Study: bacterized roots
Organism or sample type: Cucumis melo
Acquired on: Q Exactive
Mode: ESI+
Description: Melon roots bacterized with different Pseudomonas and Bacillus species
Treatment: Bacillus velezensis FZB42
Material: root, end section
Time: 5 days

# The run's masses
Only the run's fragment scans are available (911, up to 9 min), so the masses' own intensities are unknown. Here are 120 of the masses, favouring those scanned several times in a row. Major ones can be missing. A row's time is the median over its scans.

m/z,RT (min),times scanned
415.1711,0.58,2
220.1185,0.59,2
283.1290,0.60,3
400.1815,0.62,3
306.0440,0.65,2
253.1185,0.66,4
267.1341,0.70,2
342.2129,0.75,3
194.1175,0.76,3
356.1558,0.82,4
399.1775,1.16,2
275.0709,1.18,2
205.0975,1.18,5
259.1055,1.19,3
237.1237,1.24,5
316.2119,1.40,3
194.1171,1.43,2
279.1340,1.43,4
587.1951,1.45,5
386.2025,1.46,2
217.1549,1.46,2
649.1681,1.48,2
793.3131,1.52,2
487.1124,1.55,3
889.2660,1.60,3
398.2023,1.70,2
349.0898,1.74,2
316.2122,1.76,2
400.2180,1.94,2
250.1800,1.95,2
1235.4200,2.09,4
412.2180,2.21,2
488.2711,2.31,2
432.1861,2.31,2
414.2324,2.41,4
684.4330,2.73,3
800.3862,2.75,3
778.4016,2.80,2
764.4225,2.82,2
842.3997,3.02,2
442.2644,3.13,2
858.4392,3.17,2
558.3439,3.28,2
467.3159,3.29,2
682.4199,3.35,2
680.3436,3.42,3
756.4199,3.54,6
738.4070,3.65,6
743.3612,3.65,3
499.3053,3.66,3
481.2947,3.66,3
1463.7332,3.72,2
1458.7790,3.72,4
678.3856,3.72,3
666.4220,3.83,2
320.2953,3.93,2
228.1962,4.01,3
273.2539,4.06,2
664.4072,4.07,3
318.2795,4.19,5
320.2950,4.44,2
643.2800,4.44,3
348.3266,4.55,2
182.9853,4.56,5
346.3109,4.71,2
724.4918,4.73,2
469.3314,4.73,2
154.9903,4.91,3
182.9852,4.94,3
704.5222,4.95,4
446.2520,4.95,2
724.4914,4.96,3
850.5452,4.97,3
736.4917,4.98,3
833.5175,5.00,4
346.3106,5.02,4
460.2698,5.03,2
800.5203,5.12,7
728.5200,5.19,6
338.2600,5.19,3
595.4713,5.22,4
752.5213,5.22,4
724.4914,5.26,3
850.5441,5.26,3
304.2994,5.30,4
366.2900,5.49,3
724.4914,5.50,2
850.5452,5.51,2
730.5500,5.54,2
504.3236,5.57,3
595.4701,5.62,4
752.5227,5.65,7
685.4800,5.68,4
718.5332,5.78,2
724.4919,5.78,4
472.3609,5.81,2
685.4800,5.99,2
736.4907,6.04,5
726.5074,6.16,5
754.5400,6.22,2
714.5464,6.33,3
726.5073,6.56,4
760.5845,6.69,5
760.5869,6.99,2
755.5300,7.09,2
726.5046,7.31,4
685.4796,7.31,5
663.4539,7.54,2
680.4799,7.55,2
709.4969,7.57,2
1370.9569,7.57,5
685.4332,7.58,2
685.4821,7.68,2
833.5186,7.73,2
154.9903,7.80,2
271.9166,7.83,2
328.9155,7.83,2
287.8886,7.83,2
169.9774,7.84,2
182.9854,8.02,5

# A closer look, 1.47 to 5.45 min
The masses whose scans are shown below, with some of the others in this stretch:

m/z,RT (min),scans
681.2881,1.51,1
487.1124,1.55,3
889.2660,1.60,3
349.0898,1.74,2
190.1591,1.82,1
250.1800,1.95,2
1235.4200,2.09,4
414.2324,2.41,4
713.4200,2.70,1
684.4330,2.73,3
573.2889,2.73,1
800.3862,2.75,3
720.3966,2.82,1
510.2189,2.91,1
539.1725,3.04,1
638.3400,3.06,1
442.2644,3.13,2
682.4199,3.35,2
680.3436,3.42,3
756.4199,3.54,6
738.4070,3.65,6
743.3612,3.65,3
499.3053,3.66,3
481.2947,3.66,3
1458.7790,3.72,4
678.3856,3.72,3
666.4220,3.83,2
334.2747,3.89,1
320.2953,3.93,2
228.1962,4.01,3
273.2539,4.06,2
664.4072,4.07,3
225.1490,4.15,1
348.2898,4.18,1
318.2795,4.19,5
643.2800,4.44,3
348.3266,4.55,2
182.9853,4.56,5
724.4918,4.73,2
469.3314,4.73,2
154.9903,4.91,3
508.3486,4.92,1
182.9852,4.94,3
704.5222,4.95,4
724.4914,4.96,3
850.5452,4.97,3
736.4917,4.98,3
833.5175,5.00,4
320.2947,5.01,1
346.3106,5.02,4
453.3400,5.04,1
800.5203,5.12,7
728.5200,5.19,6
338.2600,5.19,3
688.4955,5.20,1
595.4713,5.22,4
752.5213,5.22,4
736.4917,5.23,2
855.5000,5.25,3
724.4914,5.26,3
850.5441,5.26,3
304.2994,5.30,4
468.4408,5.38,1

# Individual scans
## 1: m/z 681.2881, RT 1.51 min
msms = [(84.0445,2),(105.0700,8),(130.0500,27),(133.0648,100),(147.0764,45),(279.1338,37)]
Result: Low-mass fragments fit 147.0764 C5H11N2O3+, 130.0500 C5H8NO3+, 105.0700 C8H9+. Candidate ion formulas, none certain: C33H41N6O10+, score 0.18.

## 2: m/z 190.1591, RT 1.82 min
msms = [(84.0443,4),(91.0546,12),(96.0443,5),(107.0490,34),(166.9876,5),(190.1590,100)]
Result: Low-mass fragments fit 91.0546 C7H7+. Possible markers: 91.0546 (benzyl or tropylium).

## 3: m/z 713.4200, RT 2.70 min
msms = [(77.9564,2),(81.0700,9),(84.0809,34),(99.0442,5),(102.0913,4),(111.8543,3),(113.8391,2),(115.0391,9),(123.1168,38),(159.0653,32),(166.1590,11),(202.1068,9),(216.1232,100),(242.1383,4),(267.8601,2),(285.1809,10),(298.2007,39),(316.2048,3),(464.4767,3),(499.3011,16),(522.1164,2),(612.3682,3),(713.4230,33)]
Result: Ion formula probably C36H61N2O12+.
Peak assignments: 81.0700 C6H9+; 84.0809 C5H10N+; 99.0442 C5H7O2+; 102.0913 C5H12NO+; 115.0391 C5H7O3+; 123.1168 C9H15+; 159.0653 C7H11O4+; 166.1590 C11H20N+; 202.1068 C9H16NO4+; 216.1232 C10H18NO4+; 285.1809 C14H25N2O4+; 298.2007 C16H28NO4+; 499.3011 C25H43N2O8+; 713.4230 C36H61N2O12+ precursor

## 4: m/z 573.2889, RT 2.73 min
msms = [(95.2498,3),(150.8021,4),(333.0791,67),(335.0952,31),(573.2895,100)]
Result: Likely formula C26H46O12 ([M+Na]+, ion C26H46NaO12+).
Peak assignments: 333.0791 C11H18NaO10+; 335.0952 C11H20NaO10+; 573.2895 C26H46NaO12+ precursor

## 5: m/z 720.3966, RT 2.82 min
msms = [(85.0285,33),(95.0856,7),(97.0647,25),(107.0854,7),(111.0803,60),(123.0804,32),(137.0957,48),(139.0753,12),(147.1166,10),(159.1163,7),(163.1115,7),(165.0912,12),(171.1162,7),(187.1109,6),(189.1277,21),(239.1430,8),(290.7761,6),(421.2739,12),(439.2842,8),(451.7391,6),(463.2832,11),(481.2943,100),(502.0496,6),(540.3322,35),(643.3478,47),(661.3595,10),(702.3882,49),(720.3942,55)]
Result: Ion formula probably C38H58NO12+. Class: Steroids and steroid derivatives.
Peak assignments: 85.0285 C4H5O2+; 95.0856 C7H11+; 97.0647 C6H9O+; 107.0854 C8H11+; 111.0803 C7H11O+; 123.0804 C8H11O+; 137.0957 C9H13O+; 139.0753 C8H11O2+; 147.1166 C11H15+; 159.1163 C12H15+; 163.1115 C11H15O+; 165.0912 C10H13O2+; 171.1162 C13H15+; 187.1109 C13H15O+; 189.1277 C13H17O+; 239.1430 C17H19O+; 421.2739 C28H37O3+; 439.2842 C28H39O4+; 463.2832 C30H39O4+; 481.2943 C30H41O5+; 540.3322 C32H46NO6+ (C6H12O6 lost); 643.3478 C36H51O10+ (C2H7NO2 lost); 661.3595 C36H53O11+ (C2H5NO lost); 720.3942 C38H58NO12+ precursor

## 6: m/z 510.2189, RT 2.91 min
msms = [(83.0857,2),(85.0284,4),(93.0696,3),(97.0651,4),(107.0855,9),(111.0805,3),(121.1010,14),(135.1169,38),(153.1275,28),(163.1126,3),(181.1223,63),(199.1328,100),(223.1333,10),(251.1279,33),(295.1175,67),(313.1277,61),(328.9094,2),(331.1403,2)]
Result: Ion formula probably C21H36NO13+.
Peak assignments: 107.0855 C8H11+; 121.1010 C9H13+; 135.1169 C10H15+; 153.1275 C10H17O+; 181.1223 C11H17O2+; 199.1328 C11H19O3+; 223.1333 C13H19O3+; 251.1279 C14H19O4+; 313.1277 C15H21O7+ (C6H15NO6 lost)

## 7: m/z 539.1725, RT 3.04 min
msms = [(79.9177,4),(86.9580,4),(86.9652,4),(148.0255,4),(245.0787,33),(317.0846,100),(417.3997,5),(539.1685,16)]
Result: Ion formula probably C23H32NaO13+. This scan alone may not settle the call.
Peak assignments: 245.0787 C12H14NaO4+; 317.0846 C11H18NaO9+; 539.1685 C23H32NaO13+ precursor

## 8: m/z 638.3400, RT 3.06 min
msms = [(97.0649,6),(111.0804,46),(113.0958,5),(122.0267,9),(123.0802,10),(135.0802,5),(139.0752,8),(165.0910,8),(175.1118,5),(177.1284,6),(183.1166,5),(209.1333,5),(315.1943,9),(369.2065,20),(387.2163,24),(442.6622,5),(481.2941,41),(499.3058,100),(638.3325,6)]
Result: Low-mass fragments fit 135.0802 C9H11O+, 123.0802 C8H11O+, 111.0804 C7H11O+, 97.0649 C6H9O+.

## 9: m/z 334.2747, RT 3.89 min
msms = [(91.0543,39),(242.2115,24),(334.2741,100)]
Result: Likely formula C21H36NO2 ([M]+, ion C21H36NO2+).
Peak assignments: 91.0543 C7H7+; 242.2115 C14H28NO2+ (C7H8 lost); 334.2741 C21H36NO2+ precursor
Candidates for C21H36NO2 [M]+, with the chance of each: C[N+](C)(CCCCCCCCCCCC(=O)O)Cc1ccccc1 (in silico): 0.23; none of these: 0.77

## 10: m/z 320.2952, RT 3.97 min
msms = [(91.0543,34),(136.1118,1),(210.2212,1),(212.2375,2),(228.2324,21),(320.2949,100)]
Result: Likely formula C21H38NO ([M]+, ion C21H38NO+). Class: Benzene and substituted derivatives.
Peak assignments: 91.0543 C7H7+; 212.2375 C14H30N+ (C7H8O lost); 228.2324 C14H30NO+ (C7H8 lost); 320.2949 C21H38NO+ precursor

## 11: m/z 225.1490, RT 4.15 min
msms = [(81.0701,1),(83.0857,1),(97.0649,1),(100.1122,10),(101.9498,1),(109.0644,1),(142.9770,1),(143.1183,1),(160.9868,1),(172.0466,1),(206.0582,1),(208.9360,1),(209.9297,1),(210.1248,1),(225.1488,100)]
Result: Low-mass fragments fit 109.0644 C7H9O+, 100.1122 C6H14N+, 97.0649 C6H9O+, 83.0857 C6H11+, 81.0701 C6H9+.

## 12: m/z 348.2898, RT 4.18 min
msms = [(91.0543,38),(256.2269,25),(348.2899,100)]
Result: Likely formula C22H38NO2 ([M]+, ion C22H38NO2+). Class: Benzene and substituted derivatives.
Peak assignments: 91.0543 C7H7+; 256.2269 C15H30NO2+ (C7H8 lost); 348.2899 C22H38NO2+ precursor
Candidates for C22H38NO2 [M]+, with the chance of each: C[N+](C)(CCCCCCCCCCCCC(=O)O)Cc1ccccc1 (in silico): 0.16; Benzyl-(1-methoxycarbonyl-undecyl)-dimethyl-ammonium, CCCCCCCCCCC(C(=O)OC)[N+](C)(C)Cc1ccccc1: 0.07; none of these: 0.77

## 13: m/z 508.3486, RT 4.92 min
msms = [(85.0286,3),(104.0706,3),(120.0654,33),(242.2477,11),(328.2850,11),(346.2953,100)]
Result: Precursor loses C6H10O5 to 346.2953, C6H12O6 to 328.2850. Candidate ion formulas, none certain: C25H50NO9+, score 0.85. Top candidate: [M+NH4]+ of C25H46O9. If C25H50NO9+: assigned ions: 346.2953 C19H40NO4+, 328.2850 C19H38NO3+, 242.2477 C15H32NO+.

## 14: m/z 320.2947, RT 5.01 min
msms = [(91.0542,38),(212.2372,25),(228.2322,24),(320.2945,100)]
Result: Likely formula C21H38NO ([M]+, ion C21H38NO+).
Peak assignments: 91.0542 C7H7+; 212.2372 C14H30N+ (C7H8O lost); 228.2322 C14H30NO+ (C7H8 lost); 320.2945 C21H38NO+ precursor

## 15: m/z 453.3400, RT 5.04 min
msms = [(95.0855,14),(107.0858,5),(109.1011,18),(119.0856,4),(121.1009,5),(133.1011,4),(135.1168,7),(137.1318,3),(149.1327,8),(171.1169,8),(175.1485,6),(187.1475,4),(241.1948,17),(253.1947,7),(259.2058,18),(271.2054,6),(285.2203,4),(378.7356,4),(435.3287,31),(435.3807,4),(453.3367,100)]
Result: Precursor loses H2O to 435.3287. Candidate ion formulas, none certain: C27H49O3S+, score 0.80. If C27H49O3S+: fragment formulas: 435.3287 C27H47O2S+, 259.2058 C18H27O+, 241.1948 C18H25+, 187.1475 C14H19+, 175.1485 C13H19+, 171.1169 C13H15+, 149.1327 C11H17+, 137.1318 C10H17+, 135.1168 C10H15+, 133.1011 C10H13+, 121.1009 C9H13+, 119.0856 C9H11+, 109.1011 C8H13+, 107.0858 C8H11+, 95.0855 C7H11+.

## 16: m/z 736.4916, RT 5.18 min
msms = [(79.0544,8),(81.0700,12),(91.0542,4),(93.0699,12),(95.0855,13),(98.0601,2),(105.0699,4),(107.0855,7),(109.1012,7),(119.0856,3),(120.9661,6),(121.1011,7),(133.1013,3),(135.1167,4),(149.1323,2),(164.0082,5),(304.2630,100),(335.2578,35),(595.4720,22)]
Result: Tentatively LNAPE 36:6|LNAPE 18:3/N-18:3, CCC=CCC=CCC=CCCCCCCCC(=O)NCCOP(=O)(O)OCC(O)COC(=O)CCCCCCCC=CCC=CCC=CCC or a related isomer (C41H70NO8P, [M+H]+). Class: Glycerophospholipids.
Peak assignments: 79.0544 C6H7+; 81.0700 C6H9+; 91.0542 C7H7+; 93.0699 C7H9+; 95.0855 C7H11+; 107.0855 C8H11+; 109.1012 C8H13+; 121.1011 C9H13+; 304.2630 C20H34NO+; 335.2578 C21H35O3+; 595.4720 C39H63O4+ (C2H8NO4P lost)

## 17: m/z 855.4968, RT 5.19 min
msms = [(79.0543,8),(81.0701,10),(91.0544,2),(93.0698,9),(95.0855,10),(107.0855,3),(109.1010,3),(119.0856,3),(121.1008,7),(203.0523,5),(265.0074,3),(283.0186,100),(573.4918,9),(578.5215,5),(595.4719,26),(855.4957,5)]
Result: Likely the lipid PI 34:3 (C43H77O13P, [M+Na]+). This ion alone may not settle the call.
Peak assignments: 79.0543 C6H7+; 81.0701 C6H9+; 93.0698 C7H9+; 95.0855 C7H11+; 121.1008 C9H13+; 203.0523 C6H12NaO6+; 283.0186 C6H13NaO9P+; 595.4719 C39H63O4+; 855.4957 C43H77NaO13P+ precursor

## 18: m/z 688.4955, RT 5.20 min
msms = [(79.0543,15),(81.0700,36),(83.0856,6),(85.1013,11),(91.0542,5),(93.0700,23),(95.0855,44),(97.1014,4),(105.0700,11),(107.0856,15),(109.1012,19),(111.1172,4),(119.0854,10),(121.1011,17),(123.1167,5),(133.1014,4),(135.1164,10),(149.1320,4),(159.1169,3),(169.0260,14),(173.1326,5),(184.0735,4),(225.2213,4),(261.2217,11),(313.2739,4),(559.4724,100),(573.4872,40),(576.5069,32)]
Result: Low-mass fragments fit 135.1164 C10H15+, 123.1167 C9H15+, 121.1011 C9H13+, 119.0854 C9H11+, 109.1012 C8H13+, 107.0856 C8H11+, 105.0700 C8H9+, 95.0855 C7H11+, 93.0700 C7H9+, 91.0542 C7H7+, 85.1013 C6H13+, 83.0856 C6H11+, 81.0700 C6H9+, 79.0543 C6H7+.

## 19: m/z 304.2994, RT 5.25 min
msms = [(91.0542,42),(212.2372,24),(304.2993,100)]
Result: Benzododecinium, CCCCCCCCCCCC[N+](C)(C)Cc1ccccc1 or a close isomer (C21H38N, [M]+). Class: Benzene and substituted derivatives.
Peak assignments: 91.0542 C7H7+; 212.2372 C14H30N+ (C7H8 lost); 304.2993 C21H38N+ precursor

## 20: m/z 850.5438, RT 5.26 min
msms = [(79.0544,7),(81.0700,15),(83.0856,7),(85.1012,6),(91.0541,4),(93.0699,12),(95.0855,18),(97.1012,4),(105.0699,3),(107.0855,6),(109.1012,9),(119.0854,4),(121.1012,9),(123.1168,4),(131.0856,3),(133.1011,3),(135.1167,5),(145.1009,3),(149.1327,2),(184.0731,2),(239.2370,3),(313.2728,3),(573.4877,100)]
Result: Elutes with scan 17, and the two masses fit one molecule, C43H77O13P, as [M+Na]+ there and [M+NH4]+ here. Lipid: PI 34:3 (C43H77O13P, [M+NH4]+). Sum composition; the individual chains are not resolved.
Peak assignments: 79.0544 C6H7+; 81.0700 C6H9+; 83.0856 C6H11+; 85.1012 C6H13+; 91.0541 C7H7+; 93.0699 C7H9+; 95.0855 C7H11+; 107.0855 C8H11+; 109.1012 C8H13+; 121.1012 C9H13+; 135.1167 C10H15+; 573.4877 C37H65O4+

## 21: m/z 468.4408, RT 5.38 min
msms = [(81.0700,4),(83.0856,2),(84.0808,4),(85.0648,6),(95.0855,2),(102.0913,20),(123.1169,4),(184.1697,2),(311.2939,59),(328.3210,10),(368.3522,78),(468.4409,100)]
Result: [M+H]+ of C29H57NO3; probably CCCCCCCCCCCCCCCCCC(=O)OCCN1C(C)(C)CC(O)CC1(C)C or a near isomer. Class: Fatty Acyls.
Peak assignments: 81.0700 C6H9+; 84.0808 C5H10N+; 85.0648 C5H9O+; 102.0913 C5H12NO+; 123.1169 C9H15+; 311.2939 C20H39O2+ (C9H19NO lost); 328.3210 C20H42NO2+ (C9H16O lost); 368.3522 C23H46NO2+ (C6H12O lost); 468.4409 C29H58NO3+ precursor

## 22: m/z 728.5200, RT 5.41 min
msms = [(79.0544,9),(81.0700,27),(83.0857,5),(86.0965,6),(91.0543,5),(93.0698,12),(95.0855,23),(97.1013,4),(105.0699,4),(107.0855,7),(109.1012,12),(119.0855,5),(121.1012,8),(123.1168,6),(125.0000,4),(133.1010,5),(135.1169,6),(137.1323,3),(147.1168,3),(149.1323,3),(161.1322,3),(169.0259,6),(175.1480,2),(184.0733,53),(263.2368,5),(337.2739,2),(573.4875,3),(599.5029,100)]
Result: Ion formula probably C40H75NO8P+.
Peak assignments: 79.0544 C6H7+; 81.0700 C6H9+; 83.0857 C6H11+; 86.0965 C5H12N+; 91.0543 C7H7+; 93.0698 C7H9+; 95.0855 C7H11+; 105.0699 C8H9+; 107.0855 C8H11+; 109.1012 C8H13+; 119.0855 C9H11+; 121.1012 C9H13+; 123.1168 C9H15+; 133.1010 C10H13+; 135.1169 C10H15+; 169.0259 C4H10O5P+; 184.0733 C5H15NO4P+; 263.2368 C18H31O+; 599.5029 C39H67O4+

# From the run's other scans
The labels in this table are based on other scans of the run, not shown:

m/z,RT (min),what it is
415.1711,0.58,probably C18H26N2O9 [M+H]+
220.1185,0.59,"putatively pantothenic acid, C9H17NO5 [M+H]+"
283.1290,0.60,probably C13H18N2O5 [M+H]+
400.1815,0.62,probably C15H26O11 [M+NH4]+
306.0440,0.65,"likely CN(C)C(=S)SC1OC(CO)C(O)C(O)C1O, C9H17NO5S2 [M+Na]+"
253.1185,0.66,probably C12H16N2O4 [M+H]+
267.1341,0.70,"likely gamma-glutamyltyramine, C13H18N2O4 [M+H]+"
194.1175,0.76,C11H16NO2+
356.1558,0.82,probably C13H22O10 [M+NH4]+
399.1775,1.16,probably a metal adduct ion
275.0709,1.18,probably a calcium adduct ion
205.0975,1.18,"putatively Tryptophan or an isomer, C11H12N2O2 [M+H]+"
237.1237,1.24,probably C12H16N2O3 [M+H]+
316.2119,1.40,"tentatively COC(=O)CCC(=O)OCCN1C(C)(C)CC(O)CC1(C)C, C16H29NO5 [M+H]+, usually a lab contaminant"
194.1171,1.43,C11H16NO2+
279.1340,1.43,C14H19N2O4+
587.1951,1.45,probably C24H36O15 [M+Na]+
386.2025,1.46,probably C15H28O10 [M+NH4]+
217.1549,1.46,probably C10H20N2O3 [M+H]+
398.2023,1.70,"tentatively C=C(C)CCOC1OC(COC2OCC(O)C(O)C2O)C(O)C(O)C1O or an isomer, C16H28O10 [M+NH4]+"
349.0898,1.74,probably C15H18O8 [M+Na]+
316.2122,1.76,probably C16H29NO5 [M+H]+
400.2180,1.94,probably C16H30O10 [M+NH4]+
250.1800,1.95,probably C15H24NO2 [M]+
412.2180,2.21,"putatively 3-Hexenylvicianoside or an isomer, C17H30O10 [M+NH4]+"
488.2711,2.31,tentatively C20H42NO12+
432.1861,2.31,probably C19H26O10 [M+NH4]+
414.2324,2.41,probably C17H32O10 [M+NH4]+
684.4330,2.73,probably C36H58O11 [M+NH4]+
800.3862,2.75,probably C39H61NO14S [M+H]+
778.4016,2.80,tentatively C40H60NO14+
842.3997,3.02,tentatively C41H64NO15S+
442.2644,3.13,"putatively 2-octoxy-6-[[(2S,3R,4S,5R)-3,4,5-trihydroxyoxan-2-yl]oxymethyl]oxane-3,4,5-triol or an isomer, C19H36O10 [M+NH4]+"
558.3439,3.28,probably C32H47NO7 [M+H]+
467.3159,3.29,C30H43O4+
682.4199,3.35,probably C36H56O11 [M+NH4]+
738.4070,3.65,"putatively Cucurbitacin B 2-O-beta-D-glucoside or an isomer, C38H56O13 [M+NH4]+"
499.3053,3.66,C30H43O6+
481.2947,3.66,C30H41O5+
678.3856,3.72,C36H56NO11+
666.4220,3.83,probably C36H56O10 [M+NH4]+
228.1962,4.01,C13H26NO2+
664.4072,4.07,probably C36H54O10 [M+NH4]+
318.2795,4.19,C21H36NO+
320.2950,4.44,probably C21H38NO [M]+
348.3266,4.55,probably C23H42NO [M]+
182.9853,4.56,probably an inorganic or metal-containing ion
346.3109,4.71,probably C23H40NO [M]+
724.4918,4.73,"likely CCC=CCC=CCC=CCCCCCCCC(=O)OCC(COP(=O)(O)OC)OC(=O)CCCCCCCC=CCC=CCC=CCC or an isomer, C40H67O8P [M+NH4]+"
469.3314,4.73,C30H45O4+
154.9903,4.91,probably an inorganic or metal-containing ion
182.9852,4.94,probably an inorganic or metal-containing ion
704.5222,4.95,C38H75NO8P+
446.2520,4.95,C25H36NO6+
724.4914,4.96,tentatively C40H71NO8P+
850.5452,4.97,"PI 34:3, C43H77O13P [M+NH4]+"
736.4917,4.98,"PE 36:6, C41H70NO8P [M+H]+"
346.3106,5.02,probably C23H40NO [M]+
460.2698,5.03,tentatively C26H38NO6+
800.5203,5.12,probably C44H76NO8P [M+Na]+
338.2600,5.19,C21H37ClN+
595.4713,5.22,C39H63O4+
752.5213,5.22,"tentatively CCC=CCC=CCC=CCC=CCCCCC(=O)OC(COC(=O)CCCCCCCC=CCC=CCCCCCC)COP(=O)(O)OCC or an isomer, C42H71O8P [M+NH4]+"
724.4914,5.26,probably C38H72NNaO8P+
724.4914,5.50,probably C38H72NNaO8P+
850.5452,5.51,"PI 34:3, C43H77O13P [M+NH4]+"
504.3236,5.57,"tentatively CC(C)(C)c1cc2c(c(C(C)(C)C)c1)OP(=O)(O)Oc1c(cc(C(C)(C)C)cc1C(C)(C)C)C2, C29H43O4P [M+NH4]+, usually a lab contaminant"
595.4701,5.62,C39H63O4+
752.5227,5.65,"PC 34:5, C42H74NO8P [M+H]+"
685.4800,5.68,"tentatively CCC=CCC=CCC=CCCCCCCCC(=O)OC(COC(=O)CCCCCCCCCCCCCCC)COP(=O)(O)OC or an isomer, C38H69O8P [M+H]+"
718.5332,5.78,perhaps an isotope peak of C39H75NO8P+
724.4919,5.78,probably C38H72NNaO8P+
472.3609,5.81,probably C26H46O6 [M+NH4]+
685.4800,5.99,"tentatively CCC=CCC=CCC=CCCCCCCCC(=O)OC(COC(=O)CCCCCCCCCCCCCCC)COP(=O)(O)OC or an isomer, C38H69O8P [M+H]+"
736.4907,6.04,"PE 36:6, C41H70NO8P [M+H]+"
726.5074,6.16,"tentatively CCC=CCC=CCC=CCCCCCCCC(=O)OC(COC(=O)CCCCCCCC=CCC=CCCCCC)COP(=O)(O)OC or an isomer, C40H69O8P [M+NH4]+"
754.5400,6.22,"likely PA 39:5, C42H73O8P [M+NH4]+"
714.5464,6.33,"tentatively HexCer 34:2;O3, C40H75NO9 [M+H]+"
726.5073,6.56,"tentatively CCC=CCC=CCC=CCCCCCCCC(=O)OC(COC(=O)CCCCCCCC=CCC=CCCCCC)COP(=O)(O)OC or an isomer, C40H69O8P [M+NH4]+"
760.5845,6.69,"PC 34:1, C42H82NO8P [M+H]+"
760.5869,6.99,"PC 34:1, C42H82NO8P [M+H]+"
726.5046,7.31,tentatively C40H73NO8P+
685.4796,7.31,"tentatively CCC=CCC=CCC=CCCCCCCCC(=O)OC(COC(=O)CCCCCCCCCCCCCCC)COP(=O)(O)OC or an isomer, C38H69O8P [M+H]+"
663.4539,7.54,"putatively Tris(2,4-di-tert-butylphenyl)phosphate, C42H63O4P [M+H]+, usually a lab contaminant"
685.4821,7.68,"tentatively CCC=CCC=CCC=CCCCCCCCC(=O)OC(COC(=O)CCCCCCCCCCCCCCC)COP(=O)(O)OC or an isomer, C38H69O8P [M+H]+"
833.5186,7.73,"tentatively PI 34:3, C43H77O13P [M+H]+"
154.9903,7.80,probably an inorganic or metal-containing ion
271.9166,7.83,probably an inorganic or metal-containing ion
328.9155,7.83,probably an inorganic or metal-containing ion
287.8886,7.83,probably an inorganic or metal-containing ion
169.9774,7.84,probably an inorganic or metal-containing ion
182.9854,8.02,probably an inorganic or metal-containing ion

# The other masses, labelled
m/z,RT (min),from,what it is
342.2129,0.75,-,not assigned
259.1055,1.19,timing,probably [M+Na]+ of the molecule that gives 237.1237 (C12H16N2O3)
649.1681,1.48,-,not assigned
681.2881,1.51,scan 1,not assigned
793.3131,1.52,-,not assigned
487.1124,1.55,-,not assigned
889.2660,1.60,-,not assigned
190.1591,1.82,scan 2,not assigned
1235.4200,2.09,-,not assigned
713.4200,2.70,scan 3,tentatively C36H61N2O12+
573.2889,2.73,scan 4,probably C26H46O12 [M+Na]+
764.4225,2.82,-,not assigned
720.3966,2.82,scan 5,tentatively C38H58NO12+
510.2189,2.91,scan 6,tentatively C21H36NO13+
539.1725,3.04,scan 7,tentatively C23H32NaO13+
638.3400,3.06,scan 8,not assigned
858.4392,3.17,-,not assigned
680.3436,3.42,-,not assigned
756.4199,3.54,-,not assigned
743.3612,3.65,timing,probably [M+Na]+ of the molecule that gives 738.4070 (putatively Cucurbitacin B 2-O-beta-D-glucoside or an isomer)
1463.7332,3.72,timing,probably [2M+Na]+ of the molecule that gives 738.4070 (putatively Cucurbitacin B 2-O-beta-D-glucoside or an isomer)
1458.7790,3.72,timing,probably [2M+NH4]+ of the molecule that gives 738.4070 (putatively Cucurbitacin B 2-O-beta-D-glucoside or an isomer)
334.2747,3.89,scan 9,probably C21H36NO2 [M]+
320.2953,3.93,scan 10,probably C21H38NO [M]+
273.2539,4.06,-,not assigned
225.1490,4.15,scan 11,not assigned
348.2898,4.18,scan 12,probably C22H38NO2 [M]+
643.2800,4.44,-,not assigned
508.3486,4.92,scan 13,not assigned
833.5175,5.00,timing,probably [M+H]+ of the molecule that gives 850.5452 (PI 34:3)
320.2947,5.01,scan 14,probably C21H38NO [M]+
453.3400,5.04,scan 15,not assigned
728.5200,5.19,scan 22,tentatively C40H75NO8P+
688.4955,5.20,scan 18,not assigned
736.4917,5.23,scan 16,"tentatively LNAPE 36:6|LNAPE 18:3/N-18:3 or an isomer, C41H70NO8P [M+H]+"
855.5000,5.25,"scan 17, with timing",probably [M+Na]+ of the molecule that gives 850.5441 (PI 34:3)
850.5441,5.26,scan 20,"PI 34:3, C43H77O13P [M+NH4]+"
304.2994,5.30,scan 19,"Benzododecinium or an isomer, C21H38N [M]+, usually a lab contaminant"
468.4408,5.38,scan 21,"likely CCCCCCCCCCCCCCCCCC(=O)OCCN1C(C)(C)CC(O)CC1(C)C or an isomer, C29H57NO3 [M+H]+, usually a lab contaminant"
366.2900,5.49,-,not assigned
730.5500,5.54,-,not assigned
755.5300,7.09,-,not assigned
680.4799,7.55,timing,"probably [M+NH4]+ of the molecule that gives 663.4539 (putatively Tris(2,4-di-tert-butylphenyl)phosphate), usually a lab contaminant"
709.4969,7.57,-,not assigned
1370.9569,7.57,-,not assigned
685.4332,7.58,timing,"probably [M+Na]+ of the molecule that gives 663.4539 (putatively Tris(2,4-di-tert-butylphenyl)phosphate), usually a lab contaminant"

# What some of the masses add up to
- At 1.24 min, 2 masses probably come from one molecule, C12H16N2O3: 237.1237 [M+H]+ and 259.1055 [M+Na]+.
- At 3.65 min, 4 masses probably come from one molecule, putatively Cucurbitacin B 2-O-beta-D-glucoside or an isomer (C38H56O13): 738.4070 [M+NH4]+, 743.3612 [M+Na]+, 1463.7332 [2M+Na]+ and 1458.7790 [2M+NH4]+.
- At 4.97 min, 2 masses probably come from one molecule, PI 34:3 (C43H77O13P): 850.5452 [M+NH4]+ and 833.5175 [M+H]+.
- At 5.26 min, 2 masses probably come from one molecule, PI 34:3 (C43H77O13P): 850.5441 [M+NH4]+ and 855.5000 [M+Na]+.
- At 7.54 min, 3 masses probably come from one molecule, putatively Tris(2,4-di-tert-butylphenyl)phosphate (C42H63O4P), usually a lab contaminant: 663.4539 [M+H]+, 685.4332 [M+Na]+ and 680.4799 [M+NH4]+.